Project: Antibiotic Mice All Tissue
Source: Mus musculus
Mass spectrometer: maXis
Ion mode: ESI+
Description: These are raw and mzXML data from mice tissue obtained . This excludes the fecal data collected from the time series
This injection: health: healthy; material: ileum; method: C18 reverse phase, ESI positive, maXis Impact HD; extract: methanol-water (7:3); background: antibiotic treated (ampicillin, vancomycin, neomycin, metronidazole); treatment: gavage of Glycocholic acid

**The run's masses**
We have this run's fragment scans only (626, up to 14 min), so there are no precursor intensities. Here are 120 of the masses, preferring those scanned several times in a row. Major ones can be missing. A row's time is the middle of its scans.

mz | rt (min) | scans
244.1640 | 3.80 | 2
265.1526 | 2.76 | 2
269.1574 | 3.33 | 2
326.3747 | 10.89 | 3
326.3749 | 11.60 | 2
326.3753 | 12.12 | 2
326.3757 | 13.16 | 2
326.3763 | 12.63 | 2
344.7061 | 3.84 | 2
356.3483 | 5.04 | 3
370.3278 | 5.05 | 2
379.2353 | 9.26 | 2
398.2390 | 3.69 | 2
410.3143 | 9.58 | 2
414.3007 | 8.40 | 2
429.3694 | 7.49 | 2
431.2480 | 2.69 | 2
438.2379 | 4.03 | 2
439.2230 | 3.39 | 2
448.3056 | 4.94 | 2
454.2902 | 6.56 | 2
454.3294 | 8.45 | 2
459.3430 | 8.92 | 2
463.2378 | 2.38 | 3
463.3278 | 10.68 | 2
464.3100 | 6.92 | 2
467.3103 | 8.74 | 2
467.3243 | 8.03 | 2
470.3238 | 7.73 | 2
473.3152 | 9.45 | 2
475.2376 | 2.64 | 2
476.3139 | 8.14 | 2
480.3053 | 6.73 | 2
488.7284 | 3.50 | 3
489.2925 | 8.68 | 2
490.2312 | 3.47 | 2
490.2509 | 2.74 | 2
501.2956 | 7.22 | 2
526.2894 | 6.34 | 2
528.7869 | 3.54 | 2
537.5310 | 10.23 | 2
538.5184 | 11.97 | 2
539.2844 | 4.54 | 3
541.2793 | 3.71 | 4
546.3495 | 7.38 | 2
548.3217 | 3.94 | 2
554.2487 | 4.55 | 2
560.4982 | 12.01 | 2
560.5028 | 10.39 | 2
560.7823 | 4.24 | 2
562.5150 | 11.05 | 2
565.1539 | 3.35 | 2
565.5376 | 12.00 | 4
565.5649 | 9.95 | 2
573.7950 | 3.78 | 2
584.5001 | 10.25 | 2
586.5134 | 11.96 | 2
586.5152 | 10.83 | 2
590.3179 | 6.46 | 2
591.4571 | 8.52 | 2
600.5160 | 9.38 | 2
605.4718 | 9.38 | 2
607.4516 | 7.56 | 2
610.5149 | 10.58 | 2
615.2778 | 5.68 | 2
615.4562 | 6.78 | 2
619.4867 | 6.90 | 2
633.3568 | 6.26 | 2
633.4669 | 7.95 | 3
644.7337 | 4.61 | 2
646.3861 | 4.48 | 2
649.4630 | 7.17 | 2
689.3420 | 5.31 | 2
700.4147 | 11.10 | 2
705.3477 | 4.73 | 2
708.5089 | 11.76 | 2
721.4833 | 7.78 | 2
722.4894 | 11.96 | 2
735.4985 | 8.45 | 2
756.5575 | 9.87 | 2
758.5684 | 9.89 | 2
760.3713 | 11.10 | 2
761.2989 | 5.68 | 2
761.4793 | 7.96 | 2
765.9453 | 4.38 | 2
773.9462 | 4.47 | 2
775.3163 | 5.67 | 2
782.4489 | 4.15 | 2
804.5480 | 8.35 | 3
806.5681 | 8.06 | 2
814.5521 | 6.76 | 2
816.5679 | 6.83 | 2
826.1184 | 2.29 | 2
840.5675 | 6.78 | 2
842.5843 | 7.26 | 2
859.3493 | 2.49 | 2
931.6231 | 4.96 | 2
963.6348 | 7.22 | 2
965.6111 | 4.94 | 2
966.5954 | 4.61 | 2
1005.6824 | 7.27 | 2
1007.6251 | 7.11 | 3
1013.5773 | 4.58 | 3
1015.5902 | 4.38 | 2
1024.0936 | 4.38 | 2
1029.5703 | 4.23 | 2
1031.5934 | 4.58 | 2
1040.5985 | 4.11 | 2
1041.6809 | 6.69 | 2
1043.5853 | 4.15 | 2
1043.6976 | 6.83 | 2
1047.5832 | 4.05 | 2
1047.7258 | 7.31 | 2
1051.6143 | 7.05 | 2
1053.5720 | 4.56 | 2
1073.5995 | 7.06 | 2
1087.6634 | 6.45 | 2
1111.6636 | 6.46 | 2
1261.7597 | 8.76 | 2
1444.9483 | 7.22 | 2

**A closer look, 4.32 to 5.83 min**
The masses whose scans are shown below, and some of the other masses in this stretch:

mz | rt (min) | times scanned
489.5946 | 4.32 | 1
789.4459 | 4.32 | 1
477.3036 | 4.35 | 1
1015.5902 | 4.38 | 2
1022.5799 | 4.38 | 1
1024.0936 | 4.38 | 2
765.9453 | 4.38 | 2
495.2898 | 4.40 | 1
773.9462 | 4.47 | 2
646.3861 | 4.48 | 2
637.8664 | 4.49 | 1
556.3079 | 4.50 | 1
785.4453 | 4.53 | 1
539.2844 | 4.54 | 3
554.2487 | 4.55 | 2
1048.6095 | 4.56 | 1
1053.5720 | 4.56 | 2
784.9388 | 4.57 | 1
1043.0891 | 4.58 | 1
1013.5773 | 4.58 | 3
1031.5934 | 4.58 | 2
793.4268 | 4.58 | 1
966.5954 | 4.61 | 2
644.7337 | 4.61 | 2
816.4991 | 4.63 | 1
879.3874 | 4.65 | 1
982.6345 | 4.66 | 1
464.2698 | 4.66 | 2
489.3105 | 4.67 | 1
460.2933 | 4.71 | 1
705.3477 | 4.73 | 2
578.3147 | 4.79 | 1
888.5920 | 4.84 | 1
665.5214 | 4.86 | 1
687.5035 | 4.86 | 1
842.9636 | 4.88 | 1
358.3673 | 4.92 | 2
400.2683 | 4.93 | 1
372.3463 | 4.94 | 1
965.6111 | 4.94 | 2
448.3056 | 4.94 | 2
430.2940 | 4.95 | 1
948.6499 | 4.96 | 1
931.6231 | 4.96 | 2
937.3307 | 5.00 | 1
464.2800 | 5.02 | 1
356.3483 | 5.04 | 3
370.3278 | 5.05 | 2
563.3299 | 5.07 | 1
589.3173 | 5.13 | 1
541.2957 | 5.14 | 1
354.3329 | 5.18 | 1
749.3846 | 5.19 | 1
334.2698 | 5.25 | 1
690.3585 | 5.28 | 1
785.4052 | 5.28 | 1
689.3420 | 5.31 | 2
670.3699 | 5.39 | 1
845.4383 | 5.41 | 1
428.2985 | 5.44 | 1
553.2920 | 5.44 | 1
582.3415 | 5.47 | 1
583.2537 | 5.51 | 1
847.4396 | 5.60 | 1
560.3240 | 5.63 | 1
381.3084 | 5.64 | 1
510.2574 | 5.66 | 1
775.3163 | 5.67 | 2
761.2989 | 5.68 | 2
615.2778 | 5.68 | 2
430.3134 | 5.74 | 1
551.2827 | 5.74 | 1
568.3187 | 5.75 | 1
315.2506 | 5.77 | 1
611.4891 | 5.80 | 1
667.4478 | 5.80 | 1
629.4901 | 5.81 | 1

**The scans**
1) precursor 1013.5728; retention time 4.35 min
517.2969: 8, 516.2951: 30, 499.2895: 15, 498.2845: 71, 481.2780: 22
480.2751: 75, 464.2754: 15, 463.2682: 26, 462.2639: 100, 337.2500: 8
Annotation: Tentative composition C52H89N2O13S2+. This ion alone may not settle the call.
Fragment ions: m/z 464.2754 C29H38NO4+

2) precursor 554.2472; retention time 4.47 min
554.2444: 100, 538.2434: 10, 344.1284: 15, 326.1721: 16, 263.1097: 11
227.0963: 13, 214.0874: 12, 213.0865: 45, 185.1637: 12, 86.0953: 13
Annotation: Small ions: 86.0953 C5H12N+.

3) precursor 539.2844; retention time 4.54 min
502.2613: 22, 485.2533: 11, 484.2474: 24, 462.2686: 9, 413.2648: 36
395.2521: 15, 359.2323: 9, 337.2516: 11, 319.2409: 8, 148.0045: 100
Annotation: [M+Na]+ of C26H45NO7S; a weak lead is Taurocholic acid, CC(CCC(=O)NCCS(=O)(=O)O)C1CCC2C3C(O)CC4CC(O)CCC4(C)C3CC(O)C12C or something close to it. The selected precursor is its M+1 isotope peak.

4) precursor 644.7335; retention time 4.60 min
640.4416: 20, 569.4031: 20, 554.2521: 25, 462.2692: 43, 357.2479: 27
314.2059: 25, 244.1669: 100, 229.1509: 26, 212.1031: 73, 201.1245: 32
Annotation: Unassigned.

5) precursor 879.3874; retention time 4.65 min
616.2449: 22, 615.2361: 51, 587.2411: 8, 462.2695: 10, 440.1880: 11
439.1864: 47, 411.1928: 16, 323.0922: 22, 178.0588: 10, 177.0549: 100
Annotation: Ion C48H55N4O12+, likely [M+H]+ of C48H54N4O12; structure open.
Fragment ions: m/z 177.0549 C10H9O3+

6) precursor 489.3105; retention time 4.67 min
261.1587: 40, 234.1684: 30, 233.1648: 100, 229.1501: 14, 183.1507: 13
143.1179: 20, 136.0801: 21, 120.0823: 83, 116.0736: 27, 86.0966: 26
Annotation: Ion C26H41N4O5+, likely [M+H]+ of C26H40N4O5; structure open. Likely class: Polypeptides. This scan alone may not settle the call.
Fragment ions: m/z 86.0966 C5H12N+ | m/z 143.1179 C7H15N2O+ | m/z 233.1648 C14H21N2O+ | m/z 261.1587 C15H21N2O2+

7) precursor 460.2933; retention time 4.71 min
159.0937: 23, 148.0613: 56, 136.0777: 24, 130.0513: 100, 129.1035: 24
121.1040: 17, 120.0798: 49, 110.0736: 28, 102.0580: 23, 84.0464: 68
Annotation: Tentative composition C23H42NO8+. This scan alone may not settle the call. Some main peaks are unassigned, so the spectrum may be mixed.

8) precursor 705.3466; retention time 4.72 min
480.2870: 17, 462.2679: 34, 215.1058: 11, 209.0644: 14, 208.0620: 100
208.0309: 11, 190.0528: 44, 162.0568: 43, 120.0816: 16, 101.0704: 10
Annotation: Small ions: 101.0704 C4H9N2O+.

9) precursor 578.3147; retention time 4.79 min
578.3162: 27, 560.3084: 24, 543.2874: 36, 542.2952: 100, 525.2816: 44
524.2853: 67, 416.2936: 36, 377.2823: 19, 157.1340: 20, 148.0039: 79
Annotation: Tentative composition C29H49NNaO7S+. This scan alone may not settle the call.

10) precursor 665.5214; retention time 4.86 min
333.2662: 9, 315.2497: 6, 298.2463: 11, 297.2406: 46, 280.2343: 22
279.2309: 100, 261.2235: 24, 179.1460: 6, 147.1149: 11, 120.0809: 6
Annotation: Ion formula C36H73O10+; adduct and structure open. This scan alone may not settle the call.
Fragment ions: m/z 147.1149 C11H15+ | m/z 279.2309 C18H31O2+ | m/z 297.2406 C18H33O3+ | m/z 315.2497 C18H35O4+

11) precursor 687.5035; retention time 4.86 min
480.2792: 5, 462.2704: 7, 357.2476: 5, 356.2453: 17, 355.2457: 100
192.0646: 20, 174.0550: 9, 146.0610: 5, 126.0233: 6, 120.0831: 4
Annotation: Ion formula C36H72NaO10+; adduct and structure open. This ion alone may not settle the call.

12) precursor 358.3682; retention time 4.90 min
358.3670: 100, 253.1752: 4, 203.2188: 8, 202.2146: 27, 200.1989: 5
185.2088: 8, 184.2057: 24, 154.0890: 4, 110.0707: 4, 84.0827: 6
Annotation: Ion formula C22H48NO2+; adduct and structure open. This scan alone may not settle the call.

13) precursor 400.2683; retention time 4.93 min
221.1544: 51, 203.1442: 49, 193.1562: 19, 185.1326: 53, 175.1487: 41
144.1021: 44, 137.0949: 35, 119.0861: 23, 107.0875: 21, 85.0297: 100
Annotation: Ion formula C21H38NO6+; adduct and structure open.
Fragment ions: m/z 85.0297 C4H5O2+ | m/z 119.0861 C9H11+ | m/z 137.0949 C9H13O+ | m/z 144.1021 C7H14NO2+ | m/z 175.1487 C13H19+ | m/z 185.1326 C14H17+ | m/z 193.1562 C13H21O+ | m/z 203.1442 C14H19O+ | m/z 221.1544 C14H21O2+ loss of C7H17NO4

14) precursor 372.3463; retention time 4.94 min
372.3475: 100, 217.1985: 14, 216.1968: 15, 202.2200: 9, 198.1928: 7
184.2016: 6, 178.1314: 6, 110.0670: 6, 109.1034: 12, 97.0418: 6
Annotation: Tentative composition C22H46NO3+. This scan alone may not settle the call.

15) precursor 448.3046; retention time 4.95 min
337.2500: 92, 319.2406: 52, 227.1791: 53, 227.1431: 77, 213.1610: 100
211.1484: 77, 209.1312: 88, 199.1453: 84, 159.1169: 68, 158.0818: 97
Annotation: Ion formula C26H42NO5+; adduct and structure open. Likely class: Steroids and steroid derivatives.
Fragment ions: m/z 158.0818 C7H12NO3+ | m/z 159.1169 C12H15+ | m/z 199.1453 C15H19+ | m/z 209.1312 C16H17+ | m/z 211.1484 C16H19+ | m/z 213.1610 C16H21+ | m/z 227.1431 C16H19O+ | m/z 227.1791 C17H23+ | m/z 319.2406 C24H31+ | m/z 337.2500 C24H33O+

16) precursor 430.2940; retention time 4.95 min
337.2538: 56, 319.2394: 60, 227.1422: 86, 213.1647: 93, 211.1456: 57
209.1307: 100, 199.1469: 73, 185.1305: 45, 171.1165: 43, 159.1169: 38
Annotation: Ion formula C26H40NO4+; adduct and structure open. Likely class: Steroids and steroid derivatives.
Fragment ions: m/z 159.1169 C12H15+ | m/z 171.1165 C13H15+ | m/z 185.1305 C14H17+ | m/z 199.1469 C15H19+ | m/z 209.1307 C16H17+ | m/z 211.1456 C16H19+ | m/z 213.1647 C16H21+ | m/z 227.1422 C16H19O+ | m/z 319.2394 C24H31+ | m/z 337.2538 C24H33O+ loss of C2H7NO3

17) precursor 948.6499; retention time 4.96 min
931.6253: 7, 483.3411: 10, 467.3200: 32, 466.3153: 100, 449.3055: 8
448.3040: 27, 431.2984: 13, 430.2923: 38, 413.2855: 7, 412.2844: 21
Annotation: [2M+NH4]+ of C26H43NO6, probably glycocholic acid, CC(CCC(=O)NCC(=O)O)C1CCC2C3C(O)CC4CC(O)CCC4(C)C3CC(O)C12C. Likely class: Steroids and steroid derivatives. This ion alone may not settle the call.
Fragment ions: m/z 931.6253 C52H87N2O12+ loss of NH3

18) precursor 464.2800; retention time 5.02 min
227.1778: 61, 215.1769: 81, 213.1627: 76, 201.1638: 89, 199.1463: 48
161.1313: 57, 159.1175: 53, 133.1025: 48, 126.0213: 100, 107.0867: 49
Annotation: Tentative composition C26H42NO4S+.
Fragment ions: m/z 107.0867 C8H11+ | m/z 126.0213 C2H8NO3S+ | m/z 133.1025 C7H17S+ | m/z 159.1175 C12H15+ | m/z 161.1313 C12H17+ | m/z 199.1463 C15H19+ | m/z 201.1638 C15H21+ | m/z 213.1627 C16H21+ | m/z 215.1769 C16H23+ | m/z 227.1778 C17H23+

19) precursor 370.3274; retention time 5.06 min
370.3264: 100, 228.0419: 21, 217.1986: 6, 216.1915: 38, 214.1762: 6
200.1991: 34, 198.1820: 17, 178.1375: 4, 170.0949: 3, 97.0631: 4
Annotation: Tentative composition C22H44NO3+. This scan alone may not settle the call.

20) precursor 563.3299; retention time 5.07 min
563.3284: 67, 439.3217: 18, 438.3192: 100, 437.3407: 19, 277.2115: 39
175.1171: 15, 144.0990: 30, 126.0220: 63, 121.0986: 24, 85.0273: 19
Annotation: Tentative composition C27H51N2O8S+.
Fragment ions: m/z 85.0273 C4H5O2+ | m/z 126.0220 C2H8NO3S+ | m/z 277.2115 C13H29N2O4+ | m/z 563.3284 C27H51N2O8S+ precursor
Possible structures for C27H50N2O8S [M+H]+ (probability): C[N+](C)(C)CC(CC(=O)[O-])OC(=O)CCCCCCCC=CCCCCCCCC(=O)NCCS(=O)(=O)O (in silico) (0.22) | not listed (0.78)

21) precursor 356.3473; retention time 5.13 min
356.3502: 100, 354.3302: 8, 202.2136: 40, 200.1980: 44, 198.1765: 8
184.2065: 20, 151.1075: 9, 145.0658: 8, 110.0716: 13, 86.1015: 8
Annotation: Tentative composition C22H46NO2+. This scan alone may not settle the call.

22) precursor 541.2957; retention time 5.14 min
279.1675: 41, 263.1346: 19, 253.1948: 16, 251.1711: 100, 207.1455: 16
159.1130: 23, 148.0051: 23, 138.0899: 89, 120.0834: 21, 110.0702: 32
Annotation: Tentative composition C29H41N4O6+. This scan alone may not settle the call.
Fragment ions: m/z 110.0702 C5H8N3+ | m/z 138.0899 C8H12NO+ | m/z 159.1130 C7H15N2O2+ | m/z 251.1711 C9H23N4O4+ | m/z 253.1948 C19H25+ | m/z 263.1346 C9H19N4O5+

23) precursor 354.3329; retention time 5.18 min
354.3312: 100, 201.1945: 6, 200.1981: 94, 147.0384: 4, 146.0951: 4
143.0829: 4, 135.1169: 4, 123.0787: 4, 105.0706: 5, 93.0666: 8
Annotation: Ion formula C22H44NO2+; adduct and structure open. This scan alone may not settle the call.
Fragment ions: m/z 105.0706 C8H9+ | m/z 123.0787 C8H11O+ | m/z 135.1169 C10H15+ | m/z 200.1981 C12H26NO+ loss of C10H18O | m/z 354.3312 C22H44NO2+ precursor

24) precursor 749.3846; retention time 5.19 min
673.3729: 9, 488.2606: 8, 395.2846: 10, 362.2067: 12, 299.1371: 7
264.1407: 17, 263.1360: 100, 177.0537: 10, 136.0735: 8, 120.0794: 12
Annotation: Unknown.

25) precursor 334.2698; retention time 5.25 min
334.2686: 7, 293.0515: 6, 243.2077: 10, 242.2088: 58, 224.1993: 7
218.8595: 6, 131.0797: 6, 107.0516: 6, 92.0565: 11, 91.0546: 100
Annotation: Losses from the precursor: C3H9NO2 to 243.2077. Small ions: 131.0797 C5H11N2O2+, 91.0546 C7H7+. Tentative formulas, best first: C21H36NO2+ 0.21.

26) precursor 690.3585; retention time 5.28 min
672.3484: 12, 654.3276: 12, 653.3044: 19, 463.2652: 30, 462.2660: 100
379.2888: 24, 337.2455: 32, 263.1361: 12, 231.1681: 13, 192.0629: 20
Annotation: Losses from the precursor: H2O to 672.3484.

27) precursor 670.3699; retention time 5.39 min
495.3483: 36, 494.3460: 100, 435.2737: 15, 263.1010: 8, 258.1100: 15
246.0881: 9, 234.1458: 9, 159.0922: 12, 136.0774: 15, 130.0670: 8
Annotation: Tentative composition C34H56NO12+. This scan alone may not settle the call.
Fragment ions: m/z 258.1100 C15H16NO3+ | m/z 435.2737 C25H39O6+ | m/z 494.3460 C28H48NO6+ loss of C6H8O6
Possible structures for C34H55NO12 [M+H]+ (probability): C[N+](C)(C)CC(CC(=O)[O-])OC(=O)CCCCCCCCCCCCCCc1cc(O)cc(OC2OC(C(=O)O)C(O)C(O)C2O)c1 (in silico) (0.12) | not listed (0.88)

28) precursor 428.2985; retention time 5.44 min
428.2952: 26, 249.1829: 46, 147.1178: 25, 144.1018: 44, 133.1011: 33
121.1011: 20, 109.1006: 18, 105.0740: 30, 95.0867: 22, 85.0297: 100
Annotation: A weak lead: CAR 16:2;O2, C23H41NO6, [M+H]+.
Fragment ions: m/z 85.0297 C4H5O2+ | m/z 95.0867 C7H11+ | m/z 109.1006 C8H13+ | m/z 121.1011 C9H13+ | m/z 133.1011 C10H13+ | m/z 144.1018 C7H14NO2+ | m/z 147.1178 C11H15+ | m/z 249.1829 C16H25O2+ loss of C7H17NO4 | m/z 428.2952 C23H42NO6+ precursor

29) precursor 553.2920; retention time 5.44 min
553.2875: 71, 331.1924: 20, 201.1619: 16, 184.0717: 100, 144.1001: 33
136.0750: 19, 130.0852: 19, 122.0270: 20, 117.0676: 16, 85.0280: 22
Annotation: Tentative formulas, best first: C28H45N2O7S+ 0.08.

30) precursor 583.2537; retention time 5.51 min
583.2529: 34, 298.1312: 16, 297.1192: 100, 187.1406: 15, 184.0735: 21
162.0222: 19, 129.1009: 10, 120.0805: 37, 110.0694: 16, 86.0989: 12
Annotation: Ion C33H35N4O6+, likely [M+H]+ of C33H34N4O6; structure open. This scan alone may not settle the call.
Fragment ions: m/z 110.0694 C5H8N3+ | m/z 120.0805 C8H10N+ | m/z 129.1009 C6H13N2O+ | m/z 298.1312 C20H16N3+ | m/z 583.2529 C33H35N4O6+ precursor

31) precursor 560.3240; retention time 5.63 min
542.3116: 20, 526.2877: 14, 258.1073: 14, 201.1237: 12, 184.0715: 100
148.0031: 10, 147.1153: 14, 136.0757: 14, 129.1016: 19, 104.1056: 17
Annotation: Tentative composition C26H52NNaO8P+. This ion alone may not settle the call.
Fragment ions: m/z 104.1056 C5H14NO+ | m/z 136.0757 C8H10NO+

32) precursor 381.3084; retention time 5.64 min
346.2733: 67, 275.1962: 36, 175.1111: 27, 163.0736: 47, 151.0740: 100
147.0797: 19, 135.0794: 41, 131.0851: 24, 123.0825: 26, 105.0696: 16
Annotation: Losses from the precursor: H2O + NH3 to 346.2733. Small ions: 131.0851 C10H11+, 105.0696 C8H9+. Tentative formulas, best first: C22H41N2O3+ 0.30.

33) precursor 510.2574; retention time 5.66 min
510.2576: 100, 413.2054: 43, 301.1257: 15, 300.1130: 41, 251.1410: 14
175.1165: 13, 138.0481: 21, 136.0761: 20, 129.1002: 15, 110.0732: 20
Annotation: Tentative composition C26H37N3NaO6+. This ion alone may not settle the call.
Fragment ions: m/z 129.1002 C6H13N2O+ | m/z 136.0761 C8H10NO+ | m/z 300.1130 C10H19N3NaO6+ | m/z 510.2576 C26H37N3NaO6+ precursor

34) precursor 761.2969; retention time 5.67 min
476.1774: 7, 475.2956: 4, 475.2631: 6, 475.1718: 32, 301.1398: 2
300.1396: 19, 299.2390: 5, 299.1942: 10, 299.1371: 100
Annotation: [M+H]+ of C39H44N4O12; a weak lead is Bilirubin glucuronide, C=CC1=C(C)C(=Cc2[nH]c(Cc3[nH]c(C=C4NC(=O)C(C)=C4C=C)c(C)c3CCC(=O)O)c(CCC(=O)OC3OC(C(=O)O)C(O)C(O)C3O)c2C)NC1=O or something close to it. Likely class: Tetrapyrroles and derivatives.
Fragment ions: m/z 299.1371 C17H19N2O3+
Possible structures for C39H44N4O12 [M+H]+ (probability): Bilirubin glucuronide, C=CC1=C(C)C(=Cc2[nH]c(Cc3[nH]c(C=C4NC(=O)C(C)=C4C=C)c(C)c3CCC(=O)O)c(CCC(=O)OC3OC(C(=O)O)C(O)C(O)C3O)c2C)NC1=O (0.23) | mono(glucosyluronic acid)bilirubin, C=CC1=C(C)C(=Cc2[nH]c(Cc3[nH]c(C=C4NC(=O)C(C)=C4C=C)c(C)c3CCC(=O)OC3OC(C(=O)O)C(O)C(O)C3O)c(CCC(=O)O)c2C)NC1=O (0.21) | C=CC1=C(C)C(=Cc2[nH]c(Cc3[nH]c(C=C4NC(=O)C(C)=C4C=C)c(C)c3CCC(=O)O)c(CCC(=O)OC3C(O)C(O)OC(C(=O)O)C3O)c2C)NC1=O (0.03) | C=CC1=C(C)C(=Cc2[nH]c(Cc3[nH]c(C=C4NC(=O)C(C)=C4C=C)c(C)c3CCC(=O)O)c(CCC(=O)OC3C(O)OC(C(=O)O)C(O)C3O)c2C)NC1=O (0.03) | not listed (0.50)

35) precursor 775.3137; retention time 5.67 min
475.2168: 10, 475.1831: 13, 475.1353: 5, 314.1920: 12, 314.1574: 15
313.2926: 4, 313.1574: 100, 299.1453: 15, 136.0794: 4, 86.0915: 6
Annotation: Ion C40H47N4O12+, likely [M+H]+ of C40H46N4O12; structure open. Likely class: Tetrapyrroles and derivatives. This scan alone may not settle the call.

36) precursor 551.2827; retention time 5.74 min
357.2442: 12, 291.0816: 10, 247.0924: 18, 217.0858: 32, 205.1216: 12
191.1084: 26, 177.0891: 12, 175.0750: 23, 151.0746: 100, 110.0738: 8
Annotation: Tentative composition C29H43O10+. This scan alone may not settle the call.
Fragment ions: m/z 151.0746 C9H11O2+ | m/z 175.0750 C11H11O2+ | m/z 177.0891 C11H13O2+ | m/z 205.1216 C13H17O2+ | m/z 217.0858 C13H13O3+ | m/z 357.2442 C23H33O3+ loss of C6H10O7

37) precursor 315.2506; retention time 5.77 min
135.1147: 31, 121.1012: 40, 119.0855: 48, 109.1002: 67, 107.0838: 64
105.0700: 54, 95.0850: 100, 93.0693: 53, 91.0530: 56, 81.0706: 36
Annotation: Ion C18H35O4+, likely [M+H]+ of C18H34O4; structure open.
Fragment ions: m/z 81.0706 C6H9+ | m/z 91.0530 C7H7+ | m/z 93.0693 C7H9+ | m/z 95.0850 C7H11+ | m/z 105.0700 C8H9+ | m/z 107.0838 C8H11+ | m/z 109.1002 C8H13+ | m/z 119.0855 C9H11+ | m/z 121.1012 C9H13+ | m/z 135.1147 C10H15+

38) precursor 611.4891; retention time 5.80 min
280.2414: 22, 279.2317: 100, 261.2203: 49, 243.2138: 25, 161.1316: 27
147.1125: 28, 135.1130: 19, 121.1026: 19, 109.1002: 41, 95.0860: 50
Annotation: Small ions: 95.0860 C7H11+.

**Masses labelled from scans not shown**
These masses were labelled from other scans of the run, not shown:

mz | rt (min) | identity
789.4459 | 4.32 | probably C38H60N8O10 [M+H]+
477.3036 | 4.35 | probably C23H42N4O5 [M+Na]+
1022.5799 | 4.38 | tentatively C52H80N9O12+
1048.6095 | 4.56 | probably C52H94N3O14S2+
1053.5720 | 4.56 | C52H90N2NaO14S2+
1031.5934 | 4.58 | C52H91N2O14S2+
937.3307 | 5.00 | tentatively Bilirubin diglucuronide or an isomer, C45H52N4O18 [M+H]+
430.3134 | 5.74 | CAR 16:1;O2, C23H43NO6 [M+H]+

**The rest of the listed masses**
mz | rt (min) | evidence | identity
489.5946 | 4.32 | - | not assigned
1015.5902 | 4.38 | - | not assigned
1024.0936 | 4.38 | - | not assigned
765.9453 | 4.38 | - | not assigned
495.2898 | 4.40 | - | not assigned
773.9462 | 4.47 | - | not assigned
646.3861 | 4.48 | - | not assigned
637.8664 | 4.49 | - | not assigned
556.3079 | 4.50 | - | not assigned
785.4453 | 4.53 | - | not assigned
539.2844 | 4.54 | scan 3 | perhaps an isotope peak of C26H45NNaO7S+
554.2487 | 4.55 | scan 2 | not assigned
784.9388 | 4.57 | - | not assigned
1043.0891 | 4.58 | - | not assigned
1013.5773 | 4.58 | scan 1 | tentatively C52H89N2O13S2+
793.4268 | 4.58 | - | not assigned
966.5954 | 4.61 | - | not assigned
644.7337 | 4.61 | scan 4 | not assigned
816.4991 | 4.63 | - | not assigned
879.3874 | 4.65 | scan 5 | probably C48H54N4O12 [M+H]+
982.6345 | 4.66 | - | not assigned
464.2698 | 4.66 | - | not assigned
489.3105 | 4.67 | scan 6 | probably C26H40N4O5 [M+H]+
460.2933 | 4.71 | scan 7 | tentatively C23H42NO8+ (the spectrum may be mixed)
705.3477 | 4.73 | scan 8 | not assigned
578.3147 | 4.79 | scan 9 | tentatively C29H49NNaO7S+
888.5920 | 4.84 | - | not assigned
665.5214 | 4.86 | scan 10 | probably C36H73O10+
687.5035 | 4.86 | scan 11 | probably C36H72NaO10+
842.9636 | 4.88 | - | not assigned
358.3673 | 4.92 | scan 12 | probably C22H48NO2+
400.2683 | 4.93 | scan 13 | C21H38NO6+
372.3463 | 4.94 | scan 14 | tentatively C22H46NO3+
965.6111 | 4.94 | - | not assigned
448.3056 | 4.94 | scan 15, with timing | probably [M+H-H2O]+ of the molecule that gives 948.6499 (likely glycocholic acid)
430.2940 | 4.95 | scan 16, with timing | probably [M+H-2H2O]+ of the molecule that gives 948.6499 (likely glycocholic acid)
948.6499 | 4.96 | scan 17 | likely glycocholic acid, C26H43NO6 [2M+NH4]+
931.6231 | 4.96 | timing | probably [2M+H]+ of the molecule that gives 948.6499 (likely glycocholic acid)
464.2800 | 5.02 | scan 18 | tentatively C26H42NO4S+
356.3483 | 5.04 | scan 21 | tentatively C22H46NO2+
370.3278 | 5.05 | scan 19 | tentatively C22H44NO3+
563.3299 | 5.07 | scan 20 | tentatively C27H51N2O8S+
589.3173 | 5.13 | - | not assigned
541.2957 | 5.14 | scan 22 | tentatively C29H41N4O6+
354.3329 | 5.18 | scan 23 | probably C22H44NO2+
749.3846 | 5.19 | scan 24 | not assigned
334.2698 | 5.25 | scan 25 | not assigned
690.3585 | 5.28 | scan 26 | not assigned
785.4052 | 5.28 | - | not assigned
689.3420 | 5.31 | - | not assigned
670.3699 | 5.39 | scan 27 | tentatively C34H56NO12+
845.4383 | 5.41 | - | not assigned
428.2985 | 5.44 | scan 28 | tentatively CAR 16:2;O2, C23H41NO6 [M+H]+
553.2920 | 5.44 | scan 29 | not assigned
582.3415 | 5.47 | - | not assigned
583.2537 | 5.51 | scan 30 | probably C33H34N4O6 [M+H]+
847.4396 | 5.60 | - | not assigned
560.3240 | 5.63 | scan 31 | tentatively C26H52NNaO8P+
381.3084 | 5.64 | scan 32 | not assigned
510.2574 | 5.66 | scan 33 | tentatively C26H37N3NaO6+
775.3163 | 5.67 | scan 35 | probably C40H46N4O12 [M+H]+
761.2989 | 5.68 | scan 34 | tentatively Bilirubin glucuronide or an isomer, C39H44N4O12 [M+H]+
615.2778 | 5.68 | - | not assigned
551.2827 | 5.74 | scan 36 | tentatively C29H43O10+
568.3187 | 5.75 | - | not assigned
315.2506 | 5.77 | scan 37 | probably C18H34O4 [M+H]+
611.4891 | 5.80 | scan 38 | not assigned
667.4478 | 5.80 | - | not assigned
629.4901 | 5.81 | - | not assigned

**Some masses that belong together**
- At 4.96 min, 4 masses probably come from one molecule, likely glycocholic acid (C26H43NO6): 948.6499 [2M+NH4]+, 448.3056 [M+H-H2O]+, 430.2940 [M+H-2H2O]+ and 931.6231 [2M+H]+.